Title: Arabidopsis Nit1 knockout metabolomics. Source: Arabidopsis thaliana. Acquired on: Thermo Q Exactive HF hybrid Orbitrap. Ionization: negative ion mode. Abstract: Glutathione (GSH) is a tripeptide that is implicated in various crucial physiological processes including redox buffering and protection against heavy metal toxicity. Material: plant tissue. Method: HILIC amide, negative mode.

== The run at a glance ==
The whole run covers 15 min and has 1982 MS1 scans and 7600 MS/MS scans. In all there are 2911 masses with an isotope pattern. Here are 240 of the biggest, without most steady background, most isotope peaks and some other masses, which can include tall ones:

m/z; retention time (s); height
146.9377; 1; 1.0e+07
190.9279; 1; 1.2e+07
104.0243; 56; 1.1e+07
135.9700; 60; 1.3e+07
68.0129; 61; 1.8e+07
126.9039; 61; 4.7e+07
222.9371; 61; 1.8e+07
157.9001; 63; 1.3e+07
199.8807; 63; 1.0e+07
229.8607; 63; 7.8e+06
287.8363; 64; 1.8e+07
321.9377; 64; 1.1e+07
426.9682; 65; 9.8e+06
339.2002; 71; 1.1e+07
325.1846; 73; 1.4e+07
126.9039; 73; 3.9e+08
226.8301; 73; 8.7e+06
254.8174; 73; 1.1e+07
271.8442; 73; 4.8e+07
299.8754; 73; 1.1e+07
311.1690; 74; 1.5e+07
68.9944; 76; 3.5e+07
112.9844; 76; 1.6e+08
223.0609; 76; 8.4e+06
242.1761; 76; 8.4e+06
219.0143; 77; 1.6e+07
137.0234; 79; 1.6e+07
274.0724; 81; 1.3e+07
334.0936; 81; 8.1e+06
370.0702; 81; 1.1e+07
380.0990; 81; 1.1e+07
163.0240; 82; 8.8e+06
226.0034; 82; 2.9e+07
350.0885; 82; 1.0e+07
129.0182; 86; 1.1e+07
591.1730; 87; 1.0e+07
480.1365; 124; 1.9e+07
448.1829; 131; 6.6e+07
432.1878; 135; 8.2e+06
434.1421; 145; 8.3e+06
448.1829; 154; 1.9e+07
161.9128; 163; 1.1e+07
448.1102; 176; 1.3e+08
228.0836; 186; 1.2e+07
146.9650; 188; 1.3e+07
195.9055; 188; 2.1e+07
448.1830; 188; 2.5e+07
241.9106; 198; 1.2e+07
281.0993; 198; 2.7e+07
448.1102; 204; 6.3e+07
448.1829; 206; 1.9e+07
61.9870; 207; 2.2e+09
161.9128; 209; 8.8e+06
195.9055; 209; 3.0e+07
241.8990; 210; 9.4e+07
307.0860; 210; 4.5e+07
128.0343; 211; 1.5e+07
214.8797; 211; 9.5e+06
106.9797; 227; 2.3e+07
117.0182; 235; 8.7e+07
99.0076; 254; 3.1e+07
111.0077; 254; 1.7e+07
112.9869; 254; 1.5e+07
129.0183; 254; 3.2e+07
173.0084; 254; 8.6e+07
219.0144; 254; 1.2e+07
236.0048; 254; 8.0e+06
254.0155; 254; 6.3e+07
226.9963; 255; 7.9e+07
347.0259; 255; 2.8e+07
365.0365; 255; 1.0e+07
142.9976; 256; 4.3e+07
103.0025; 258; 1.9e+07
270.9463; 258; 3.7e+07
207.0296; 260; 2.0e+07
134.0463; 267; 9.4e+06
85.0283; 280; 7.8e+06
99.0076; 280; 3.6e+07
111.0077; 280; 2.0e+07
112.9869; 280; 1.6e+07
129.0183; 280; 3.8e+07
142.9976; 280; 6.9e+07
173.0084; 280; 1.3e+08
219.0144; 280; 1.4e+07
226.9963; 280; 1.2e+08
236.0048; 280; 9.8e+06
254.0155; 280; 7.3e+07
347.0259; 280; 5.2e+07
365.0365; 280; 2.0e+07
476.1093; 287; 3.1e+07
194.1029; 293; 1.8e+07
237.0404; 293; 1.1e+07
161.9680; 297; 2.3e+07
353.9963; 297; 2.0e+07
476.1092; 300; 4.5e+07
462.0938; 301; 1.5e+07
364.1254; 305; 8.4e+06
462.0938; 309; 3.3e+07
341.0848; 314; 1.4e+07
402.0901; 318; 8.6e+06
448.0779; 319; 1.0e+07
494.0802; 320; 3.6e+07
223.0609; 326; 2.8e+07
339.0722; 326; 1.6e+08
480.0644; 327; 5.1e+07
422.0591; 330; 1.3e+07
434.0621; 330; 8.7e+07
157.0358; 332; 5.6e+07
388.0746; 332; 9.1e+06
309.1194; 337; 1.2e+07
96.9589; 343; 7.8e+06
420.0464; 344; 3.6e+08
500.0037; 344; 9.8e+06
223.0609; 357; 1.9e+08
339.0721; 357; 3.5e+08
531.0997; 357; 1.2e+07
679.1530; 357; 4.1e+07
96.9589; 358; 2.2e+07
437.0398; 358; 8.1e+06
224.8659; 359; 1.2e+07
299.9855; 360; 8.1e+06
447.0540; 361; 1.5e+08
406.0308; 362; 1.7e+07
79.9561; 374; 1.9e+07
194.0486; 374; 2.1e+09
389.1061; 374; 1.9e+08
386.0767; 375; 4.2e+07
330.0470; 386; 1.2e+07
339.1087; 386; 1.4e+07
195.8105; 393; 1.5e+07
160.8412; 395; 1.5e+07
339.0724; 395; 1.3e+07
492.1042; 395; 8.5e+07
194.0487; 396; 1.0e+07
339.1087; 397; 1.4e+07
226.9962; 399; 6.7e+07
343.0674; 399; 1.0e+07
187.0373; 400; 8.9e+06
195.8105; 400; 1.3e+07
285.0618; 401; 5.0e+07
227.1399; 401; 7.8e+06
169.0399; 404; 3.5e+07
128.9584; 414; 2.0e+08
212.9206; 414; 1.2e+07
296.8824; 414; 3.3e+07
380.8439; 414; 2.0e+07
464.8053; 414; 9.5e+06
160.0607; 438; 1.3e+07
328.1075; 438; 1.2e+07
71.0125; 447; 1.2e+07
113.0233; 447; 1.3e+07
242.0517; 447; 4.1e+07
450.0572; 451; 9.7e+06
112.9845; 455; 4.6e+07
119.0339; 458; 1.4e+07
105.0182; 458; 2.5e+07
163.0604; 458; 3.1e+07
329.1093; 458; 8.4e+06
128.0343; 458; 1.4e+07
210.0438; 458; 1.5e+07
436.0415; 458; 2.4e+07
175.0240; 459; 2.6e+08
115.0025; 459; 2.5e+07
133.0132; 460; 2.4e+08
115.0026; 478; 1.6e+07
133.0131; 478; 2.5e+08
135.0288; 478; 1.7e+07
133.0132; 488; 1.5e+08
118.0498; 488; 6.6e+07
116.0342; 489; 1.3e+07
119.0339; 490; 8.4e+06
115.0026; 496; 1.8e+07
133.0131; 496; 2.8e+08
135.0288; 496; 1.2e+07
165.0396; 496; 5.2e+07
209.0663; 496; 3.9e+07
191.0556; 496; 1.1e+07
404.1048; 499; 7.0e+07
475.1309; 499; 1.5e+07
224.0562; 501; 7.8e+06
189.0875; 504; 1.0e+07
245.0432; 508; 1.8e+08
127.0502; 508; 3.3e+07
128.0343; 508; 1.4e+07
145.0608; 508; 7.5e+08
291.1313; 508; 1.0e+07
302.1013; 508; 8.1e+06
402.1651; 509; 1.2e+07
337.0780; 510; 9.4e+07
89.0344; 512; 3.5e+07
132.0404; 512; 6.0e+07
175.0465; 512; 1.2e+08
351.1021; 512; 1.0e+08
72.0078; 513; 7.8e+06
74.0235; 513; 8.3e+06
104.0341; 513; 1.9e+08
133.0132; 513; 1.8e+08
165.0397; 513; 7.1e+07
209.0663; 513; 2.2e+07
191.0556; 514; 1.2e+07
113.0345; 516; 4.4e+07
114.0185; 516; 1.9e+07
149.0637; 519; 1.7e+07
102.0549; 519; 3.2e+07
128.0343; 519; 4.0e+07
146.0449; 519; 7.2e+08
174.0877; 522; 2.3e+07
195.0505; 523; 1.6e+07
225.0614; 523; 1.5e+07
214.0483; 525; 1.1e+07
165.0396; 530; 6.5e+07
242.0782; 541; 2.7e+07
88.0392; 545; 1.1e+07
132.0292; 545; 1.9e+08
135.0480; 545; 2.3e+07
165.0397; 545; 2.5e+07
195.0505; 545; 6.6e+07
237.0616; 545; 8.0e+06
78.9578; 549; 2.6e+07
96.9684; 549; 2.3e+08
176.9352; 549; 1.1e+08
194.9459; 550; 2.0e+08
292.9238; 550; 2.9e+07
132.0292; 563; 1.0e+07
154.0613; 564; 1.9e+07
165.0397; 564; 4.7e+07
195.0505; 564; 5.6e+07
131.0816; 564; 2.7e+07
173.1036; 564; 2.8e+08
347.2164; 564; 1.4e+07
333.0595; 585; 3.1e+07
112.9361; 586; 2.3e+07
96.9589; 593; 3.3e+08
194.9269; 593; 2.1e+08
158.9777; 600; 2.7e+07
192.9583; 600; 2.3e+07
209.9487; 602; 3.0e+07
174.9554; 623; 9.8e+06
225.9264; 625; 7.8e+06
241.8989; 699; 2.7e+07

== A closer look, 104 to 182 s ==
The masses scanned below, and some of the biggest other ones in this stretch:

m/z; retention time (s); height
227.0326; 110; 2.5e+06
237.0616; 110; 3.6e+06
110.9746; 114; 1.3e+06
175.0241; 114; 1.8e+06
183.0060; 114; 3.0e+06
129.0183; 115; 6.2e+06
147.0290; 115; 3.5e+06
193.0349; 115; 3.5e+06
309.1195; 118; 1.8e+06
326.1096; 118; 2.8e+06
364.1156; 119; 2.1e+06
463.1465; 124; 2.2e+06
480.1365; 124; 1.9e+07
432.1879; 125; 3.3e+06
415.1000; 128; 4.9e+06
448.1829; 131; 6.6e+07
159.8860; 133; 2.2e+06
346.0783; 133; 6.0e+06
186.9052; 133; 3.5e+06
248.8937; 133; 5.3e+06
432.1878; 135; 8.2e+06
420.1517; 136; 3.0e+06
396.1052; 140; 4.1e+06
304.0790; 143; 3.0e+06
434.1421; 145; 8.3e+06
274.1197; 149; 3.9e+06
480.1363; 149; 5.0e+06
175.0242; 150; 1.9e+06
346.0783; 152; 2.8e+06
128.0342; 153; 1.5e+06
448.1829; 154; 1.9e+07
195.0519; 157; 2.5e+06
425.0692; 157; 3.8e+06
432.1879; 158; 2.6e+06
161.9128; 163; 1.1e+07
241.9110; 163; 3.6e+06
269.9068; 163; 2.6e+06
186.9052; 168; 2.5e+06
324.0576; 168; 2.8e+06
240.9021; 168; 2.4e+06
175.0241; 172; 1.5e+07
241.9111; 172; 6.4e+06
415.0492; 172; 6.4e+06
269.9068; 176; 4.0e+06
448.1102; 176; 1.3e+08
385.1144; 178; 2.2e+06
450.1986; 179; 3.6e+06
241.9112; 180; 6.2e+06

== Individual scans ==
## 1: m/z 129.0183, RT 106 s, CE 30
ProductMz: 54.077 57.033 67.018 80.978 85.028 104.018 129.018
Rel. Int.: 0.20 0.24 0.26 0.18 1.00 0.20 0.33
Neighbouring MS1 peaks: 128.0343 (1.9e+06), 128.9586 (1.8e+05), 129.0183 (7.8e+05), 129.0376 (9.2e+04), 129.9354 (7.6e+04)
Ion formula C5H5O4-; adduct and structure open.
Assigned peaks: 57.033 C3H5O- (loss of C2O3); 67.018 C4H3O- (loss of CH2O3); 85.028 C4H5O2- (loss of CO2); 129.018 C5H5O4- precursor

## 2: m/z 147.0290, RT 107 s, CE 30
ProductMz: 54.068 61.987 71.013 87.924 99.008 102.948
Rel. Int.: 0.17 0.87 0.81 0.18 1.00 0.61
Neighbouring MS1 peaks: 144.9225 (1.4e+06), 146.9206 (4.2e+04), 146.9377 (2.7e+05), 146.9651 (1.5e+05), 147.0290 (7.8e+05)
Best ion formula, uncertain: C5H7O5-. Much of the strong signal is not assigned to this ion.

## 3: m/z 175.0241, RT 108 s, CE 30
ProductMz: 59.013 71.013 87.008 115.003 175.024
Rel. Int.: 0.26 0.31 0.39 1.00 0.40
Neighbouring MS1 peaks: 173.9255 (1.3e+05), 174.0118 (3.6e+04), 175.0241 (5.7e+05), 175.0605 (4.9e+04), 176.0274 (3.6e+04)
[M-H]- of Ascorbic acid (C6H8O6); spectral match. O=C1OC(C(O)CO)C(O)=C1O Ambiguous: OCC(O)c1oc(O)c(O)c1O fits too. Compound class: Organoheterocyclic compounds / Dihydrofurans.
Assigned peaks: 59.013 C2H3O2- (loss of C4H4O4); 71.013 C3H3O2- (loss of C3H4O4); 87.008 C3H3O3- (loss of C3H4O3); 115.003 C4H3O4- (loss of C2H4O2); 175.024 C6H7O6- precursor

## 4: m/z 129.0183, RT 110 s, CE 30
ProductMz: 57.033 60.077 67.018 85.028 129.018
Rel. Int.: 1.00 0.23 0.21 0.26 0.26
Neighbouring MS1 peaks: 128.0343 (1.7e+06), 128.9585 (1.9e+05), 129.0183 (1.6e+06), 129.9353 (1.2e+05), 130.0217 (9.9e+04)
Ion formula C5H5O4-; adduct and structure open.
Assigned peaks: 57.033 C3H5O- (loss of C2O3); 67.018 C4H3O- (loss of CH2O3); 85.028 C4H5O2- (loss of CO2); 129.018 C5H5O4- precursor

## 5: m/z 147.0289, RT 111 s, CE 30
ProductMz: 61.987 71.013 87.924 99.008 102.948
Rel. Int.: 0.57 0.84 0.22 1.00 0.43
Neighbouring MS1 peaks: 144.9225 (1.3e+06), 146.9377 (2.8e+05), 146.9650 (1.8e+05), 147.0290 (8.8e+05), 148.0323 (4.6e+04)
Best ion formula, uncertain: C5H7O5-.
Assigned peaks: 71.013 C3H3O2- (loss of C2H4O3); 99.008 C4H3O3- (loss of CH4O2)

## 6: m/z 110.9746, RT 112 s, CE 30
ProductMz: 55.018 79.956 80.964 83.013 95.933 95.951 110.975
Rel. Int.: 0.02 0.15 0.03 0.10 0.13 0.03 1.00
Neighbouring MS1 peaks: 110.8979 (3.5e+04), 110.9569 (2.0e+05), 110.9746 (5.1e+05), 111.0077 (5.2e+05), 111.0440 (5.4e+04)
[M-H]- of CH4O4S, probably Methyl bisulfate, COS(=O)(=O)O. The spectrum may be mixed.

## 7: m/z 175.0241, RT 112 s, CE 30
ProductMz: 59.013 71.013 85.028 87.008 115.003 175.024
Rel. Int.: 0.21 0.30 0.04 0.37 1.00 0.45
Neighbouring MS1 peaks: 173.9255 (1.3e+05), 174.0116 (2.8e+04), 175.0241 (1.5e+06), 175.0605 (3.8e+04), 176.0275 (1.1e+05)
[M-H]-, C6H8O6, O=C1OC(C(O)CO)C(O)=C1O, Ascorbic acid [level 2] Alternative with the same formula: OCC(O)c1oc(O)c(O)c1O. Belongs to Dihydrofurans.
Assigned peaks: 59.013 C2H3O2- (loss of C4H4O4); 71.013 C3H3O2- (loss of C3H4O4); 85.028 C4H5O2- (loss of C2H2O4); 87.008 C3H3O3- (loss of C3H4O3); 115.003 C4H3O4- (loss of C2H4O2); 175.024 C6H7O6- precursor

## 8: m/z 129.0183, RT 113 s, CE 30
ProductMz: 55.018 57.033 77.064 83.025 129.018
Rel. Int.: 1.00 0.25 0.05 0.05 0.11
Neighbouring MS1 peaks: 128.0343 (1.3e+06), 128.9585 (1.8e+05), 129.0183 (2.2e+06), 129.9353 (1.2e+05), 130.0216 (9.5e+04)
Best ion formula, uncertain: C5H5O4-. Possibly formed in the source.
Assigned peaks: 55.018 C3H3O- (loss of C2H2O3); 57.033 C3H5O- (loss of C2O3); 129.018 C5H5O4- precursor

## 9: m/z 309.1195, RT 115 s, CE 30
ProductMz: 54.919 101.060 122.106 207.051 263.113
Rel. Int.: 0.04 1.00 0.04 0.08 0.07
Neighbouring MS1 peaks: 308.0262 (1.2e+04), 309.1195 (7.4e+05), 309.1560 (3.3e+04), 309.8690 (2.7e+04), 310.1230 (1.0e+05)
Ion formula C12H21O9-; adduct and structure open.
Assigned peaks: 101.060 C5H9O2-; 207.051 C7H11O7- (loss of C5H10O2); 263.113 C11H19O7- (loss of CH2O2)

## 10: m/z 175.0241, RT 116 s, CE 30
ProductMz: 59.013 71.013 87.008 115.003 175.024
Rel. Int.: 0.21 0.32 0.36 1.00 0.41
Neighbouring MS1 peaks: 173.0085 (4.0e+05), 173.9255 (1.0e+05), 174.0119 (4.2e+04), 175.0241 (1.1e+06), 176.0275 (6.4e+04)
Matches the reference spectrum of Ascorbic acid. Formula C6H8O6, ion [M-H]-, structure O=C1OC(C(O)CO)C(O)=C1O. Ambiguous: OCC(O)c1oc(O)c(O)c1O fits too. Belongs to Dihydrofurans.
Assigned peaks: 59.013 C2H3O2- (loss of C4H4O4); 71.013 C3H3O2- (loss of C3H4O4); 87.008 C3H3O3- (loss of C3H4O3); 115.003 C4H3O4- (loss of C2H4O2); 175.024 C6H7O6- precursor

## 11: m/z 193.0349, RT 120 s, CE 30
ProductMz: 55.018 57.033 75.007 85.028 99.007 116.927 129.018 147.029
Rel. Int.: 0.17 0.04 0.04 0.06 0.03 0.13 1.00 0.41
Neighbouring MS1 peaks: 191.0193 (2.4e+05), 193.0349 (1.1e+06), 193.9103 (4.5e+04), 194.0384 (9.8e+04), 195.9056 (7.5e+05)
Ion formula C6H9O7-; adduct and structure open.
Assigned peaks: 55.018 C3H3O- (loss of C3H6O6); 85.028 C4H5O2- (loss of C2H4O5); 129.018 C5H5O4- (loss of CH2O2 + H2O); 147.029 C5H7O5- (loss of CH2O2)

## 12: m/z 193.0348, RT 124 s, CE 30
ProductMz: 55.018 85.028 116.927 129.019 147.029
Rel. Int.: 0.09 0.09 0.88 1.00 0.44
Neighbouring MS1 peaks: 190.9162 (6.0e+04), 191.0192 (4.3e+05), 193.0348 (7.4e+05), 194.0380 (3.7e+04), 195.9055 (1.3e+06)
Ion formula C6H9O7-; adduct and structure open.
Assigned peaks: 55.018 C3H3O- (loss of C3H6O6); 85.028 C4H5O2- (loss of C2H4O5); 129.019 C5H5O4- (loss of CH2O2 + H2O); 147.029 C5H7O5- (loss of CH2O2)

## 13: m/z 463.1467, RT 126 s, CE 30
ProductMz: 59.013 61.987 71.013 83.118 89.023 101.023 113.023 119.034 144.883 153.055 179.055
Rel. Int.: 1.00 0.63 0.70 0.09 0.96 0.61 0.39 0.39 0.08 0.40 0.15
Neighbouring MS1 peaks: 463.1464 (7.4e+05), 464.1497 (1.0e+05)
Ion formula C19H27O13-; adduct and structure open.
Assigned peaks: 59.013 C2H3O2-; 71.013 C3H3O2-; 89.023 C3H5O3-; 101.023 C4H5O3-; 113.023 C5H5O3-; 119.034 C4H7O4-; 153.055 C8H9O3-; 179.055 C6H11O6-

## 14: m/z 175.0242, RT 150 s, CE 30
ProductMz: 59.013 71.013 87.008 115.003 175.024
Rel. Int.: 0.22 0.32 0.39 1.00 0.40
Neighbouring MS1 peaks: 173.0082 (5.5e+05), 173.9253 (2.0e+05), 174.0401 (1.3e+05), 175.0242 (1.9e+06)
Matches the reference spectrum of Ascorbic acid. Formula C6H8O6, ion [M-H]-, structure O=C1OC(C(O)CO)C(O)=C1O. The spectrum does not separate it from OCC(O)c1oc(O)c(O)c1O. (Organoheterocyclic compounds > Dihydrofurans).
Assigned peaks: 59.013 C2H3O2- (loss of C4H4O4); 71.013 C3H3O2- (loss of C3H4O4); 87.008 C3H3O3- (loss of C3H4O3); 115.003 C4H3O4- (loss of C2H4O2); 175.024 C6H7O6- precursor

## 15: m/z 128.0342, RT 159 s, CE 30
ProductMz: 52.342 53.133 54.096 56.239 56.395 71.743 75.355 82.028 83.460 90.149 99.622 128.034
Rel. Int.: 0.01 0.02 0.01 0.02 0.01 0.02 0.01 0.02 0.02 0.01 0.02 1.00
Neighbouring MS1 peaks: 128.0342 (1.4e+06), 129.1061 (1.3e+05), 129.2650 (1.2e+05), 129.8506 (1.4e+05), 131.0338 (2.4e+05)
Ion formula C5H6NO3-; adduct and structure open. A better scan would help confirm this.

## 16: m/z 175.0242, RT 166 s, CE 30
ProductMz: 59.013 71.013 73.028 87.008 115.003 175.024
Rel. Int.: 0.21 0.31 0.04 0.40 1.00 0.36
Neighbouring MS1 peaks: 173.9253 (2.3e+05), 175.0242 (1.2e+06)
[M-H]-, C6H8O6, O=C1OC(C(O)CO)C(O)=C1O, Ascorbic acid [level 2] Ambiguous: OCC(O)c1oc(O)c(O)c1O fits too. Compound class: Organoheterocyclic compounds / Dihydrofurans.
Assigned peaks: 59.013 C2H3O2- (loss of C4H4O4); 71.013 C3H3O2- (loss of C3H4O4); 73.028 C3H5O2- (loss of C3H2O4); 87.008 C3H3O3- (loss of C3H4O3); 115.003 C4H3O4- (loss of C2H4O2); 175.024 C6H7O6- precursor

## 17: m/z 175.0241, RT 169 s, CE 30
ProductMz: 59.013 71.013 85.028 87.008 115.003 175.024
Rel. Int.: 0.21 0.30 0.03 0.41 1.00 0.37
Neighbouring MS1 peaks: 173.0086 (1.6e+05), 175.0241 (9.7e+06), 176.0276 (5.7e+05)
Neutral formula C6H8O6 ([M-H]-); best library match Ascorbic acid, SMILES OC(CO)C1OC(=O)C(O)=C1O. Ambiguous: OCC(O)c1oc(O)c(O)c1O fits too. (Organoheterocyclic compounds / Dihydrofurans).
Assigned peaks: 59.013 C2H3O2- (loss of C4H4O4); 71.013 C3H3O2- (loss of C3H4O4); 85.028 C4H5O2- (loss of C2H2O4); 87.008 C3H3O3- (loss of C3H4O3); 115.003 C4H3O4- (loss of C2H4O2); 175.024 C6H7O6- precursor

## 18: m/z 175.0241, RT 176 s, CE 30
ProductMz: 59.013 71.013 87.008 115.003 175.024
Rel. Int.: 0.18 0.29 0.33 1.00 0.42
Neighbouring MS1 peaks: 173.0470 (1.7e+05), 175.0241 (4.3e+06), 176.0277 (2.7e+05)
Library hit: Ascorbic acid; C6H8O6; [M-H]-; O=C1OC(C(O)CO)C(O)=C1O. Could also be OCC(O)c1oc(O)c(O)c1O. Class: Organoheterocyclic compounds > Dihydrofurans.
Assigned peaks: 59.013 C2H3O2- (loss of C4H4O4); 71.013 C3H3O2- (loss of C3H4O4); 87.008 C3H3O3- (loss of C3H4O3); 115.003 C4H3O4- (loss of C2H4O2); 175.024 C6H7O6- precursor

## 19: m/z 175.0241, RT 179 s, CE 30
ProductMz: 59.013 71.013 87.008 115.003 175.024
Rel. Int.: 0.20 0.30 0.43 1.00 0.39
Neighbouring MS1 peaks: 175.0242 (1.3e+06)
C6H8O6, seen as [M-H]-. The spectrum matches Ascorbic acid, O=C1OC(C(O)CO)C(O)=C1O (MSI level 2). The spectrum does not separate it from OCC(O)c1oc(O)c(O)c1O. (Organoheterocyclic compounds > Dihydrofurans).
Assigned peaks: 59.013 C2H3O2- (loss of C4H4O4); 71.013 C3H3O2- (loss of C3H4O4); 87.008 C3H3O3- (loss of C3H4O3); 115.003 C4H3O4- (loss of C2H4O2); 175.024 C6H7O6- precursor

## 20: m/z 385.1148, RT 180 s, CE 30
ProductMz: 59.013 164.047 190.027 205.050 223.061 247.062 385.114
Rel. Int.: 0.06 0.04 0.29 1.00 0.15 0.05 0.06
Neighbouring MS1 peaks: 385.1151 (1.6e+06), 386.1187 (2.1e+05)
Likely formula C17H22O10 ([M-H]-, ion C17H21O10-). Likely class: Cinnamic acids and derivatives.
Chance of each structure for C17H22O10 [M-H]-: Sinapoylhexoside, COc1cc(C=CC(=O)OC2OC(CO)C(O)C(O)C2O)cc(OC)c1O 22%; COc1cc(C=CC(=O)OC2C(O)OC(CO)C(O)C2O)cc(OC)c1O (in silico) 12%; COc1cc(C=CC(=O)OC2C(O)C(O)OC(CO)C2O)cc(OC)c1O 4%; COc1cc(C=CC(=O)OCC2OC(O)C(O)C(O)C2O)cc(OC)c1O 3%; other 59%
Assigned peaks: 59.013 C2H3O2-; 205.050 C11H9O4- (loss of C6H12O6); 223.061 C11H11O5- (loss of C6H10O5); 247.062 C13H11O5- (loss of C4H10O5); 385.114 C17H21O10- precursor

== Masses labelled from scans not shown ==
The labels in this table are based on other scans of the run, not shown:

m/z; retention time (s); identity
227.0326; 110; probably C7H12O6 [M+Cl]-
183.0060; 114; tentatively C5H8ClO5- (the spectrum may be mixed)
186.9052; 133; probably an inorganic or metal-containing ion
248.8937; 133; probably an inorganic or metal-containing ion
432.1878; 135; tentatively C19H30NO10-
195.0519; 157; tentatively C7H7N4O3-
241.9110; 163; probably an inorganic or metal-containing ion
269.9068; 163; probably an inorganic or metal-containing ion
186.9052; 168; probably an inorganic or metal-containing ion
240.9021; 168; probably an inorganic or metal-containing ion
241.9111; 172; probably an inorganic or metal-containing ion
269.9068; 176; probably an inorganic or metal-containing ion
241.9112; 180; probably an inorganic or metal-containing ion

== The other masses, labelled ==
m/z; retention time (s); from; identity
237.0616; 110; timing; probably [M+HCOO]- of the molecule that gives 227.0326 (C7H12O6)
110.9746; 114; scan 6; likely Methyl bisulfate, CH4O4S [M-H]- (the spectrum may be mixed)
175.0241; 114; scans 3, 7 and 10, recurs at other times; putatively Ascorbic acid or an isomer, C6H8O6 [M-H]- (perhaps background, or a peak's tail)
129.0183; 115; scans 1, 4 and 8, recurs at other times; C5H5O4- (perhaps background, or a peak's tail)
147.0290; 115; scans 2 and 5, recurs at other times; tentatively C5H7O5- (the spectrum may be mixed) (perhaps background, or a peak's tail)
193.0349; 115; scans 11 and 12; C6H9O7-
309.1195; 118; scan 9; C12H21O9-
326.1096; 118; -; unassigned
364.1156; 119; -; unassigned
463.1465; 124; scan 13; C19H27O13-
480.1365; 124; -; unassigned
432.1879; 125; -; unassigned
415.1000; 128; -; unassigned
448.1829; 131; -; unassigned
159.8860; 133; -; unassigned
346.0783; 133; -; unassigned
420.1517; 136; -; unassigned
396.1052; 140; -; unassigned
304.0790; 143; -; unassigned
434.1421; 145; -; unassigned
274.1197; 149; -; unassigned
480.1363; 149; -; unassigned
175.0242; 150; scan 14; putatively Ascorbic acid or an isomer, C6H8O6 [M-H]-
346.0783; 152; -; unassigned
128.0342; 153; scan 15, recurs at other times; probably C5H6NO3- (perhaps background, or a peak's tail)
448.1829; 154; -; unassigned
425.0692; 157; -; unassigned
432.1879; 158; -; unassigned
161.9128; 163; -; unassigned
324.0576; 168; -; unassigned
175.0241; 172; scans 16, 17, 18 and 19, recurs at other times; putatively Ascorbic acid or an isomer, C6H8O6 [M-H]- (perhaps background, or a peak's tail)
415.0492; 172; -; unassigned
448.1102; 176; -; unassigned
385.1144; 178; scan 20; probably C17H22O10 [M-H]-
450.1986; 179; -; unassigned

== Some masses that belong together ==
- At 110 s, 2 masses probably come from one molecule, C7H12O6: 227.0326 [M+Cl]- and 237.0616 [M+HCOO]-.